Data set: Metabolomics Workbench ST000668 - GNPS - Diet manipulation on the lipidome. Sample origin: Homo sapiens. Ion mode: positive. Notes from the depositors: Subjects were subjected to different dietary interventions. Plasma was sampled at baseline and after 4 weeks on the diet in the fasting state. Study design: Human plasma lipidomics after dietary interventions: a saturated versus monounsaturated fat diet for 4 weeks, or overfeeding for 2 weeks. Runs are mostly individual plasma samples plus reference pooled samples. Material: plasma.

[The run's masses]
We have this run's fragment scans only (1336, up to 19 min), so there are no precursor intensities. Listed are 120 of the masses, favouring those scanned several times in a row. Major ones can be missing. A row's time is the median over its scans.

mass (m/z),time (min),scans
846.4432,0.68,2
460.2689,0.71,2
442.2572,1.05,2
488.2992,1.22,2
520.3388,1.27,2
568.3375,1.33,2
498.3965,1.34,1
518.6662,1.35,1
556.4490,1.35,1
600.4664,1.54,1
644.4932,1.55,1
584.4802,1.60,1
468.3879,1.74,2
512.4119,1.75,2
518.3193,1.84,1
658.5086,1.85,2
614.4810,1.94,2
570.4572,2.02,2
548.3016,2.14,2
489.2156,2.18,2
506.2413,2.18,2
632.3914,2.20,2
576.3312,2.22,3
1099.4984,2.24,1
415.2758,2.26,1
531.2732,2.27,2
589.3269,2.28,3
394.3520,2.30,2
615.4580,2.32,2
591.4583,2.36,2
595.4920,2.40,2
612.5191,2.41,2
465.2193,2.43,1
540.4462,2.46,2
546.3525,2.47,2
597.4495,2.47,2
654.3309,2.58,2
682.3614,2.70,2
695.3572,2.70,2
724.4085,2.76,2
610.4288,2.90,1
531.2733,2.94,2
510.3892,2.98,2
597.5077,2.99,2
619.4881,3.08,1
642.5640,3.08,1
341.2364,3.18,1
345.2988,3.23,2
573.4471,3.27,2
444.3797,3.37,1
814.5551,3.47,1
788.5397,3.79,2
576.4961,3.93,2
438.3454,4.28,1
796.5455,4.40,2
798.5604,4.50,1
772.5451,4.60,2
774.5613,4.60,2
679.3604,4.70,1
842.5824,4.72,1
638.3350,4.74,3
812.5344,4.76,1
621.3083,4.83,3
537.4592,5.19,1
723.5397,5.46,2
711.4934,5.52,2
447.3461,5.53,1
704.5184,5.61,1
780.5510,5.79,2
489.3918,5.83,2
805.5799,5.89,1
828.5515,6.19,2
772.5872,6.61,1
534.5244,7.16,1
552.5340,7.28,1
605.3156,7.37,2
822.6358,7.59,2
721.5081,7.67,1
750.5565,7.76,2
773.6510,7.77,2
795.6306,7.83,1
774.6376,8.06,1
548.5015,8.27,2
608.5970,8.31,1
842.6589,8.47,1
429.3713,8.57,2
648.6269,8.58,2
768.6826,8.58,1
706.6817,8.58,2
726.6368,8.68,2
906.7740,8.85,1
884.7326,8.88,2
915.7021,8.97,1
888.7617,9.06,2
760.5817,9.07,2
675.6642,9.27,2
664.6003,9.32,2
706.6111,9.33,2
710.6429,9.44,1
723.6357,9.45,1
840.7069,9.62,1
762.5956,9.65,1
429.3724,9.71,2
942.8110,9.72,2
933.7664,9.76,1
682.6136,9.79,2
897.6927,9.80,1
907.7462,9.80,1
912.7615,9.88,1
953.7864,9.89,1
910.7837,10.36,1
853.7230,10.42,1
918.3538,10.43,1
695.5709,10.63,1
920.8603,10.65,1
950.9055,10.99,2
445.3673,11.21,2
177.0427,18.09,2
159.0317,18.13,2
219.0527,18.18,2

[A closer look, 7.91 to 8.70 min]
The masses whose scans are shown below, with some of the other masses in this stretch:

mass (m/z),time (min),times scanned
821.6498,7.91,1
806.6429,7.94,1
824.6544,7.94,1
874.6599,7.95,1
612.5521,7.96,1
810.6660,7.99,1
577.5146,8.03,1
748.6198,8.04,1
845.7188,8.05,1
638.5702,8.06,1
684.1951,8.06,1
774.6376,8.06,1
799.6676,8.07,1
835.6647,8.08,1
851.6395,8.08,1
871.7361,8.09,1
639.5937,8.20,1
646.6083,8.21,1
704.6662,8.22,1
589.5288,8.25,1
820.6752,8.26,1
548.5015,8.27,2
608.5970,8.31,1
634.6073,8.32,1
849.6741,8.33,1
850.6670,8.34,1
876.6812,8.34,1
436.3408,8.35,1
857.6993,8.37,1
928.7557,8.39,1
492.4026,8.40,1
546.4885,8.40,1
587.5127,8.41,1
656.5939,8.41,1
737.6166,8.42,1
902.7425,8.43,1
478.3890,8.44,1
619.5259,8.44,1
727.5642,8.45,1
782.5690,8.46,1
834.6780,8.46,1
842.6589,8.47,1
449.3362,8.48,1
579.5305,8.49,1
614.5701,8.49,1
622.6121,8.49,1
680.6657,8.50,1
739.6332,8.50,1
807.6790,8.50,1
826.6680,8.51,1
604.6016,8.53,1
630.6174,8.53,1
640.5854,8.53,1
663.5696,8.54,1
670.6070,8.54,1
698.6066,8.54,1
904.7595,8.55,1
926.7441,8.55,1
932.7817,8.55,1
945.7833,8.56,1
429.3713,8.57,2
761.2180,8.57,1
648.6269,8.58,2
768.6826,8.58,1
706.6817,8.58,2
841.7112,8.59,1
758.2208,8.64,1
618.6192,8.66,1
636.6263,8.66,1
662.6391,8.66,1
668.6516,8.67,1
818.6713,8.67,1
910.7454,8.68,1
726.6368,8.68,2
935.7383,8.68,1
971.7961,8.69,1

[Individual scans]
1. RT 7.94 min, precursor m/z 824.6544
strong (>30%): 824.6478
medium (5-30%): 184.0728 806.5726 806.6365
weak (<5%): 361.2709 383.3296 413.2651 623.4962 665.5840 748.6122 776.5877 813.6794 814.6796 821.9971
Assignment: ether phosphatidylcholine; PC O-40:4; C48H90NO7P; [M+H]+.
Peak formulas, by exact mass:
m/z 184.0728 C5H15NO4P+
m/z 383.3296 C27H43O+
m/z 413.2651 C19H42O7P+
m/z 806.6365 C48H89NO6P+ (H2O lost)
m/z 824.6478 C48H91NO7P+ precursor

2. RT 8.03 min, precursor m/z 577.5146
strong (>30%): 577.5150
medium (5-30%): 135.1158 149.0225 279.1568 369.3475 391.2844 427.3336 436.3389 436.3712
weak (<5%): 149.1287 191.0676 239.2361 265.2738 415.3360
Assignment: No confident match or formula.

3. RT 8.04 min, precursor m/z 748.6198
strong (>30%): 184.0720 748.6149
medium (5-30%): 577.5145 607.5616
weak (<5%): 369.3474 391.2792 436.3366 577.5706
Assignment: [M+H]+ of PC O-34:0, C42H86NO7P (rule-based lipid annotation).
Peak formulas, by exact mass:
m/z 184.0720 C5H15NO4P+
m/z 607.5616 C39H75O4+
m/z 748.6149 C42H87NO7P+ precursor

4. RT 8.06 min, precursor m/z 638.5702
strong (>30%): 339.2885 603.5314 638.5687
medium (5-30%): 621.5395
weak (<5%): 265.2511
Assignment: [M+NH4]+ of DG 18:1_18:1, C39H72O5 (rule-based lipid annotation). Double-bond positions are not determined.
Peak formulas, by exact mass:
m/z 339.2885 C21H39O3+
m/z 603.5314 C39H71O4+ (H2O + NH3 lost)
m/z 638.5687 C39H76NO5+ precursor

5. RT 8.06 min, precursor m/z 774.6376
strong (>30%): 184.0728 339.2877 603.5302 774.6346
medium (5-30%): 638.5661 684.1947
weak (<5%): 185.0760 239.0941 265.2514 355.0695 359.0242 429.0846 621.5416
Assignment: [M+H]+ of PC O-36:1, C44H88NO7P (rule-based lipid annotation).
Peak formulas, by exact mass:
m/z 184.0728 C5H15NO4P+
m/z 339.2877 C21H39O3+
m/z 638.5661 C39H77NO3P+
m/z 774.6346 C44H89NO7P+ precursor

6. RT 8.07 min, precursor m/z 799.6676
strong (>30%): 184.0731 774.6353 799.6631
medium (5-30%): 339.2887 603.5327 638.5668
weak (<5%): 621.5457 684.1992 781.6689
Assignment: [M+H]+ of SM 41:2;O2, C46H91N2O6P (rule-based lipid annotation).
Peak formulas, by exact mass:
m/z 184.0731 C5H15NO4P+
m/z 339.2887 C21H39O3+
m/z 799.6631 C46H92N2O6P+ precursor

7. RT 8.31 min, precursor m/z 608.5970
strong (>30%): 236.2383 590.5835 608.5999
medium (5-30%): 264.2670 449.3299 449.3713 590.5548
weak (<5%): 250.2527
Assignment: Ion formula C39H78NO3+; adduct and structure open.
Peak formulas, by exact mass:
m/z 236.2383 C16H30N+
m/z 264.2670 C18H34N+
m/z 590.5835 C39H76NO2+ (H2O lost)
m/z 608.5999 C39H78NO3+ precursor

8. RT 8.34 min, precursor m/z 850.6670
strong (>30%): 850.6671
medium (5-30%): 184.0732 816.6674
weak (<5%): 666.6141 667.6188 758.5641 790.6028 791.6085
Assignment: Lipid: PC O-42:5 (C50H92NO7P, [M+H]+). Only the total of carbons and double bonds is known.
Peak formulas, by exact mass:
m/z 184.0732 C5H15NO4P+
m/z 850.6671 C50H93NO7P+ precursor

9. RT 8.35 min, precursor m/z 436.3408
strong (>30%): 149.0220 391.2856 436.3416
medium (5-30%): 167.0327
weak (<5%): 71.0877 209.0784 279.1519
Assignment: Ion C26H46NO4+, likely [M+NH4]+ of C26H42O4; structure open. Likely class: Benzene and substituted derivatives.
Peak formulas, by exact mass:
m/z 149.0220 C8H5O3+
m/z 167.0327 C8H7O4+
m/z 391.2856 C24H39O4+ (C2H7N lost)
m/z 436.3416 C26H46NO4+ precursor

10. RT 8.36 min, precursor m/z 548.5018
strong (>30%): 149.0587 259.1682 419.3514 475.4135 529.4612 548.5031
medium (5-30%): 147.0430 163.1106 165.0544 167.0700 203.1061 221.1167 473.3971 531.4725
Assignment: Ion formula probably C35H66NO3+. Likely class: Fatty Acyls. This scan alone may not settle the call.
Peak formulas, by exact mass:
m/z 147.0430 C9H7O2+
m/z 149.0587 C9H9O2+
m/z 163.1106 C11H15O+
m/z 165.0544 C9H9O3+
m/z 167.0700 C9H11O3+
m/z 203.1061 C13H15O2+
m/z 221.1167 C13H17O3+
m/z 259.1682 C17H23O2+
m/z 419.3514 C27H47O3+
m/z 475.4135 C31H55O3+ (C4H11N lost)
m/z 548.5031 C35H66NO3+ precursor

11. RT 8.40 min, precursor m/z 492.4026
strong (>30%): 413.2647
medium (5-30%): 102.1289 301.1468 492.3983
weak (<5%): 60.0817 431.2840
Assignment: Ion formula probably C30H54NO4+. This scan alone may not settle the call. Some main peaks are unassigned, so the spectrum may be mixed.

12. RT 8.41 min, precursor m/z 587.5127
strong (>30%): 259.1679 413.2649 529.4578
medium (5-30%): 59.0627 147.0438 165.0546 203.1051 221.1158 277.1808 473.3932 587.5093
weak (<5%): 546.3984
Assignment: Ion formula C37H67N2O3+; adduct and structure open. Another ion of the same compound would help confirm this.
Peak formulas, by exact mass:
m/z 147.0438 C9H7O2+
m/z 165.0546 C9H9O3+
m/z 203.1051 C13H15O2+
m/z 221.1158 C13H17O3+
m/z 259.1679 C17H23O2+
m/z 277.1808 C17H25O3+
m/z 529.4578 C35H61O3+ (C2H6N2 lost)
m/z 587.5093 C37H67N2O3+ precursor

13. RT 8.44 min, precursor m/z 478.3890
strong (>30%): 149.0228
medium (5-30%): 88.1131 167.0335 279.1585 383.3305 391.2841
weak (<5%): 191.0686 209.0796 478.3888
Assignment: Ion formula probably C29H52NO4+.
Peak formulas, by exact mass:
m/z 149.0228 C8H5O3+
m/z 167.0335 C8H7O4+
m/z 279.1585 C16H23O4+
m/z 383.3305 C27H43O+
m/z 391.2841 C24H39O4+ (C5H13N lost)
m/z 478.3888 C29H52NO4+ precursor

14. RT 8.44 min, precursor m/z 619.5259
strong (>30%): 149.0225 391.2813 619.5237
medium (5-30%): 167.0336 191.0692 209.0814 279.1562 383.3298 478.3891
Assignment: Ion formula probably C37H72NaO5+. This scan alone may not settle the call.

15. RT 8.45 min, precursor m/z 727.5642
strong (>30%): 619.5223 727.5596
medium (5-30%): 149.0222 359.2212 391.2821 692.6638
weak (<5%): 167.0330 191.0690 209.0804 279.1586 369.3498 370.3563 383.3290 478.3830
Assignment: A weak lead: CE 20:4;O2, C47H76O4, [M+Na]+. Another ion of the same compound would help confirm this.
Peak formulas, by exact mass:
m/z 149.0222 C8H5O3+
m/z 209.0804 C11H13O4+
m/z 279.1586 C16H23O4+
m/z 727.5596 C47H76NaO4+ precursor

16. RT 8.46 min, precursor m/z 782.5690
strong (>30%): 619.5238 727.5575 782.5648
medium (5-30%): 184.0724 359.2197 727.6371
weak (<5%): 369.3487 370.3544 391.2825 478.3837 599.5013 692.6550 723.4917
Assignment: Ion formula probably C44H81NO8P+.

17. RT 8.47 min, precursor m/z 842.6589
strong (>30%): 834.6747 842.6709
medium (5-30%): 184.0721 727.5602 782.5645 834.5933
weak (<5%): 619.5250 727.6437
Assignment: Ion formula probably C48H93NO8P+. This scan alone may not settle the call. Some main peaks are unassigned, so the spectrum may be mixed.

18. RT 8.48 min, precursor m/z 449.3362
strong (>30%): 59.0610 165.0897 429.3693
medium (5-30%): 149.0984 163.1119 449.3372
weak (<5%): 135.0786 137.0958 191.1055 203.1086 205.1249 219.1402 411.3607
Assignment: By mass alone: 163.1119 C11H15O+, 59.0610 C2H7N2+.

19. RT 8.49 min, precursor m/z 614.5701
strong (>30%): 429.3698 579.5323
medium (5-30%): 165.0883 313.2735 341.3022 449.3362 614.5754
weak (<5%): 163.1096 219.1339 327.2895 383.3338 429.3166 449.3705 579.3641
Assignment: Ion formula probably C37H76NO5+.
Peak formulas, by exact mass:
m/z 313.2735 C19H37O3+
m/z 341.3022 C21H41O3+
m/z 579.5323 C37H71O4+ (H2O + NH3 lost)
m/z 614.5754 C37H76NO5+ precursor

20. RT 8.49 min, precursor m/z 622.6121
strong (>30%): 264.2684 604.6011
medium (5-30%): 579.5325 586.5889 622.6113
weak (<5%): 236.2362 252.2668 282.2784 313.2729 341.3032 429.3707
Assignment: Cer 18:1;O2/22:0, C40H79NO3, [M+H]+; ceramide by its class-specific fragments.
Peak formulas, by exact mass:
m/z 264.2684 C18H34N+
m/z 282.2784 C18H36NO+
m/z 586.5889 C40H76NO+ (2 H2O lost)
m/z 604.6011 C40H78NO2+ (H2O lost)
m/z 622.6113 C40H80NO3+ precursor

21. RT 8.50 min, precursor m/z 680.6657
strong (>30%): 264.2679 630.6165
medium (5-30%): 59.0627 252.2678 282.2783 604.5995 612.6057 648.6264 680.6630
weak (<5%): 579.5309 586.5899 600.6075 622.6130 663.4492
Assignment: Reads as inorganic or metal-containing ion. This scan alone may not settle the call.

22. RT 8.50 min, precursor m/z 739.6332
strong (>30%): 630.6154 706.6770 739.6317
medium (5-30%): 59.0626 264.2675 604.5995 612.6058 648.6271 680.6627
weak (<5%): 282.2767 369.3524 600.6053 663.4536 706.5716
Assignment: Ion formula probably C47H83N2O4+. Another ion of the same compound would help confirm this.

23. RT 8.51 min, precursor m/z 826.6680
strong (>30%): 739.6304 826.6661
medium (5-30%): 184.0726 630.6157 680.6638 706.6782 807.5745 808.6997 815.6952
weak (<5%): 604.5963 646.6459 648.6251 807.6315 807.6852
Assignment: Level 3: PC O-40:3 | C48H92NO7P | [M+H]+. Sum composition; the individual chains are not resolved.
Peak formulas, by exact mass:
m/z 184.0726 C5H15NO4P+
m/z 630.6157 C42H80NO2+
m/z 646.6459 C43H84NO2+
m/z 648.6251 C42H82NO3+
m/z 826.6661 C48H93NO7P+ precursor

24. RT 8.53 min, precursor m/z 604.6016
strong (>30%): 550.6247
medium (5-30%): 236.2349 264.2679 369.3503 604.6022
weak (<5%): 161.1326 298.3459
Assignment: Ion formula C40H78NO2+; adduct and structure open. This scan alone may not settle the call. Some main peaks are unassigned, so the spectrum may be mixed.

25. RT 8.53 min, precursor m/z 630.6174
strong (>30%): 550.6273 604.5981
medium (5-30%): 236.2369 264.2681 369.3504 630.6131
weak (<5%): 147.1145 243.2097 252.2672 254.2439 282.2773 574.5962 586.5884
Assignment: Ion formula probably C42H80NO2+.

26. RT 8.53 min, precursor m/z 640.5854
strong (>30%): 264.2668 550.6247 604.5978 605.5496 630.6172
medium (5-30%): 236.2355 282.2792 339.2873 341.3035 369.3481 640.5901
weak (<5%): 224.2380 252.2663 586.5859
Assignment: Ion formula C39H78NO5+; adduct and structure open. Some main peaks are unassigned, so the spectrum may be mixed.

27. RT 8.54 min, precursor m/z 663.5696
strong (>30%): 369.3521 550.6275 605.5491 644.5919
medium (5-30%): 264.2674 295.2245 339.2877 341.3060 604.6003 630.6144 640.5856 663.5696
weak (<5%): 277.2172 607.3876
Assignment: Ion formula probably C45H75O3+. This scan alone may not settle the call. Some main peaks are unassigned, so the spectrum may be mixed.

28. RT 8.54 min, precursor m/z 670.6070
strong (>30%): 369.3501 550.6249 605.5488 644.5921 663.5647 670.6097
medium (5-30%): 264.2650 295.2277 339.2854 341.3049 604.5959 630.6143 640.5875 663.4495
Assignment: Ion formula probably C42H81NNaO3+. This scan alone may not settle the call.
Peak formulas, by exact mass:
m/z 264.2650 C16H35NNa+
m/z 295.2277 C18H31O3+
m/z 339.2854 C19H40NaO3+
m/z 341.3049 C21H41O3+
m/z 550.6249 C38H80N+
m/z 604.5959 C38H79NNaO2+ (C4H2O lost)
m/z 644.5921 C40H79NNaO3+ (C2H2 lost)
m/z 670.6097 C42H81NNaO3+ precursor

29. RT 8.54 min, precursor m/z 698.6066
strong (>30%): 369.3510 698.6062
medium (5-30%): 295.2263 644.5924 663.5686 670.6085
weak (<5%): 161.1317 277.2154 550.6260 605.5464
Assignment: Ion C45H80NO4+, likely [M+NH4]+ of C45H76O4; structure open. Likely class: Steroids and steroid derivatives.
Peak formulas, by exact mass:
m/z 295.2263 C18H31O3+
m/z 369.3510 C27H45+
m/z 644.5924 C42H78NO3+ (C3H2O lost)
m/z 663.5686 C45H75O3+ (H2O + NH3 lost)
m/z 670.6085 C44H80NO3+ (CO lost)
m/z 698.6062 C45H80NO4+ precursor

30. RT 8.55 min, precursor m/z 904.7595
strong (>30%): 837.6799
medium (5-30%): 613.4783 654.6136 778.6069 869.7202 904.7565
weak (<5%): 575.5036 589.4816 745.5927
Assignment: Ion formula C55H102NO8+; adduct and structure open.

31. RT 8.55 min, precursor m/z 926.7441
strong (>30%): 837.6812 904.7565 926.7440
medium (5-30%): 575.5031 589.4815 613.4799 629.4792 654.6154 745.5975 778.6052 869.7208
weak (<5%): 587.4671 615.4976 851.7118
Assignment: Ion formula probably C55H101NNaO8+. Another ion of the same compound would help confirm this.
Peak formulas, by exact mass:
m/z 629.4792 C39H65O6+
m/z 926.7440 C55H101NNaO8+ precursor

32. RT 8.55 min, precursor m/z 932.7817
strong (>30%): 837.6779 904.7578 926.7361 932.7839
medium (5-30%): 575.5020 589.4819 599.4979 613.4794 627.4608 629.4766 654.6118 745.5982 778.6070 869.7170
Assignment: Ion formula probably C57H104NO8+. The selected precursor is its M+2 isotope peak.

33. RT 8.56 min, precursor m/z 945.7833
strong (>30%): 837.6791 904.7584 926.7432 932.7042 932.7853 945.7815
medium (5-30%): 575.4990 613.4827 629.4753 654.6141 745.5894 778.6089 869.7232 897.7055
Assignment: Ion formula probably C57H105N2O8+. Another ion of the same compound would help confirm this.

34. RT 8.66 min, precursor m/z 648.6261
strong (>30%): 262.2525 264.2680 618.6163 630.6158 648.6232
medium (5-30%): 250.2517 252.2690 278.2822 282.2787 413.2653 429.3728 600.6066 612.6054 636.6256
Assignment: [M+H]+ of Cer 42:2;O2, C42H81NO3 (rule-based lipid annotation).
Peak formulas, by exact mass:
m/z 250.2517 C17H32N+
m/z 252.2690 C17H34N+
m/z 262.2525 C18H32N+
m/z 264.2680 C18H34N+
m/z 278.2822 C19H36N+
m/z 282.2787 C18H36NO+
m/z 600.6066 C41H78NO+ (CH4O2 lost)
m/z 612.6054 C42H78NO+ (2 H2O lost)
m/z 618.6163 C41H80NO2+ (CH2O lost)
m/z 630.6158 C42H80NO2+ (H2O lost)
m/z 648.6232 C42H82NO3+ precursor

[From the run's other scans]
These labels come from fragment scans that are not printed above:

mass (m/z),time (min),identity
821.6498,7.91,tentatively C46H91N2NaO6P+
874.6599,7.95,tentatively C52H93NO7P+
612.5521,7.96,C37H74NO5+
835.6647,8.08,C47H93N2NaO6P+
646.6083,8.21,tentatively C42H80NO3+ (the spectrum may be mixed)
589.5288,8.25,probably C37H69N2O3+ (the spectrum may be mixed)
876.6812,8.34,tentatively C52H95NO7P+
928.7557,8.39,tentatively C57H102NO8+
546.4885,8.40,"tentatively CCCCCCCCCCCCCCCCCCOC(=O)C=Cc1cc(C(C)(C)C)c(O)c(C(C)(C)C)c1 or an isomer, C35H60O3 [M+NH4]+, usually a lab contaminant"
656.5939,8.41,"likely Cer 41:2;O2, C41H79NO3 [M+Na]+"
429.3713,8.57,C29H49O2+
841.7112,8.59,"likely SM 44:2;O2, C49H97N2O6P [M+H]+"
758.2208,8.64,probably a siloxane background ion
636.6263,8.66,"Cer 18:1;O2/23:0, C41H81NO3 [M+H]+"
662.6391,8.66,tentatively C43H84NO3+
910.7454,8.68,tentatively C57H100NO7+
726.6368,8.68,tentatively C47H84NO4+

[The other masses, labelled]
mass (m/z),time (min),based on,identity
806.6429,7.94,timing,probably [M+H-H2O]+ of the molecule that gives 824.6544 (PC O-40:4)
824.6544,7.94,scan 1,"PC O-40:4, C48H90NO7P [M+H]+"
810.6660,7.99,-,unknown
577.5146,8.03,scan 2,unknown
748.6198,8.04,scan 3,"PC O-34:0, C42H86NO7P [M+H]+"
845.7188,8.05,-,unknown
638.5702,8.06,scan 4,"DG 18:1_18:1, C39H72O5 [M+NH4]+"
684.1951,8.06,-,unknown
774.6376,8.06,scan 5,"PC O-36:1, C44H88NO7P [M+H]+"
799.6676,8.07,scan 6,"SM 41:2;O2, C46H91N2O6P [M+H]+"
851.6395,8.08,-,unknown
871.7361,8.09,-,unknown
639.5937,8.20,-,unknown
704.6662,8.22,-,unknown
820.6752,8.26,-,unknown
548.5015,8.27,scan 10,tentatively C35H66NO3+
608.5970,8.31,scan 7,C39H78NO3+
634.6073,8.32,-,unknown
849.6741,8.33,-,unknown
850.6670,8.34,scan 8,"PC O-42:5, C50H92NO7P [M+H]+"
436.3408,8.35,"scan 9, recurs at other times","probably C26H42O4 [M+NH4]+ (perhaps background, or a peak's tail)"
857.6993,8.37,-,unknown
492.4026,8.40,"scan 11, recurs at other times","tentatively C30H54NO4+ (the spectrum may be mixed) (perhaps background, or a peak's tail)"
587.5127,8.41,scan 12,probably C37H67N2O3+
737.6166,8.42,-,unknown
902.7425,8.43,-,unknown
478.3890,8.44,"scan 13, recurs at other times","tentatively C29H52NO4+ (perhaps background, or a peak's tail)"
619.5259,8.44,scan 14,tentatively C37H72NaO5+
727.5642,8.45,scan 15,"tentatively CE 20:4;O2, C47H76O4 [M+Na]+"
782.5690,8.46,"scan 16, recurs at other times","tentatively C44H81NO8P+ (perhaps background, or a peak's tail)"
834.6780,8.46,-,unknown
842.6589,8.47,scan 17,tentatively C48H93NO8P+ (the spectrum may be mixed)
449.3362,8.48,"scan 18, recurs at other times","unknown (perhaps background, or a peak's tail)"
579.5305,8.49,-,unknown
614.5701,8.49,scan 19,tentatively C37H76NO5+
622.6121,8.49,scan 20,"Cer 18:1;O2/22:0, C40H79NO3 [M+H]+"
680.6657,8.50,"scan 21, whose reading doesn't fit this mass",unknown
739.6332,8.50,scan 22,tentatively C47H83N2O4+
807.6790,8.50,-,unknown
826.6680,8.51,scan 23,"PC O-40:3, C48H92NO7P [M+H]+"
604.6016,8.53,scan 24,probably C40H78NO2+ (the spectrum may be mixed)
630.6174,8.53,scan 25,tentatively C42H80NO2+
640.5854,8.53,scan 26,probably C39H78NO5+ (the spectrum may be mixed)
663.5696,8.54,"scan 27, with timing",probably [M+H-H2O]+ of the molecule that gives 698.6066 (C45H76O4)
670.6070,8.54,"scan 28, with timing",probably [M+Na]+ of the molecule that gives 648.6269 (Cer 42:2;O2)
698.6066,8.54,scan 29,probably C45H76O4 [M+NH4]+
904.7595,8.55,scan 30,probably C55H102NO8+
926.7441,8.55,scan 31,tentatively C55H101NNaO8+
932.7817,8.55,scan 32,perhaps an isotope peak of C57H104NO8+
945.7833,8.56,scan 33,tentatively C57H105N2O8+
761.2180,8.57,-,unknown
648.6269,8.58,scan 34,"Cer 42:2;O2, C42H81NO3 [M+H]+"
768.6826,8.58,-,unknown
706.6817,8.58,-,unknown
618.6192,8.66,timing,probably [M+H-H2O]+ of the molecule that gives 636.6263 (Cer 18:1;O2/23:0)
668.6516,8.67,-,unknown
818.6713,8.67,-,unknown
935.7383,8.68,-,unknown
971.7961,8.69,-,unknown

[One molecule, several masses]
- At 7.94 min, 2 masses probably come from one molecule, PC O-40:4 (C48H90NO7P): 824.6544 [M+H]+ and 806.6429 [M+H-H2O]+.
- At 8.54 min, 2 masses probably come from one molecule, C45H76O4: 698.6066 [M+NH4]+ and 663.5696 [M+H-H2O]+.
- At 8.58 min, 2 masses probably come from one molecule, Cer 42:2;O2 (C42H81NO3): 648.6269 [M+H]+ and 670.6070 [M+Na]+.
- At 8.66 min, 2 masses probably come from one molecule, Cer 18:1;O2/23:0 (C41H81NO3): 636.6263 [M+H]+ and 618.6192 [M+H-H2O]+.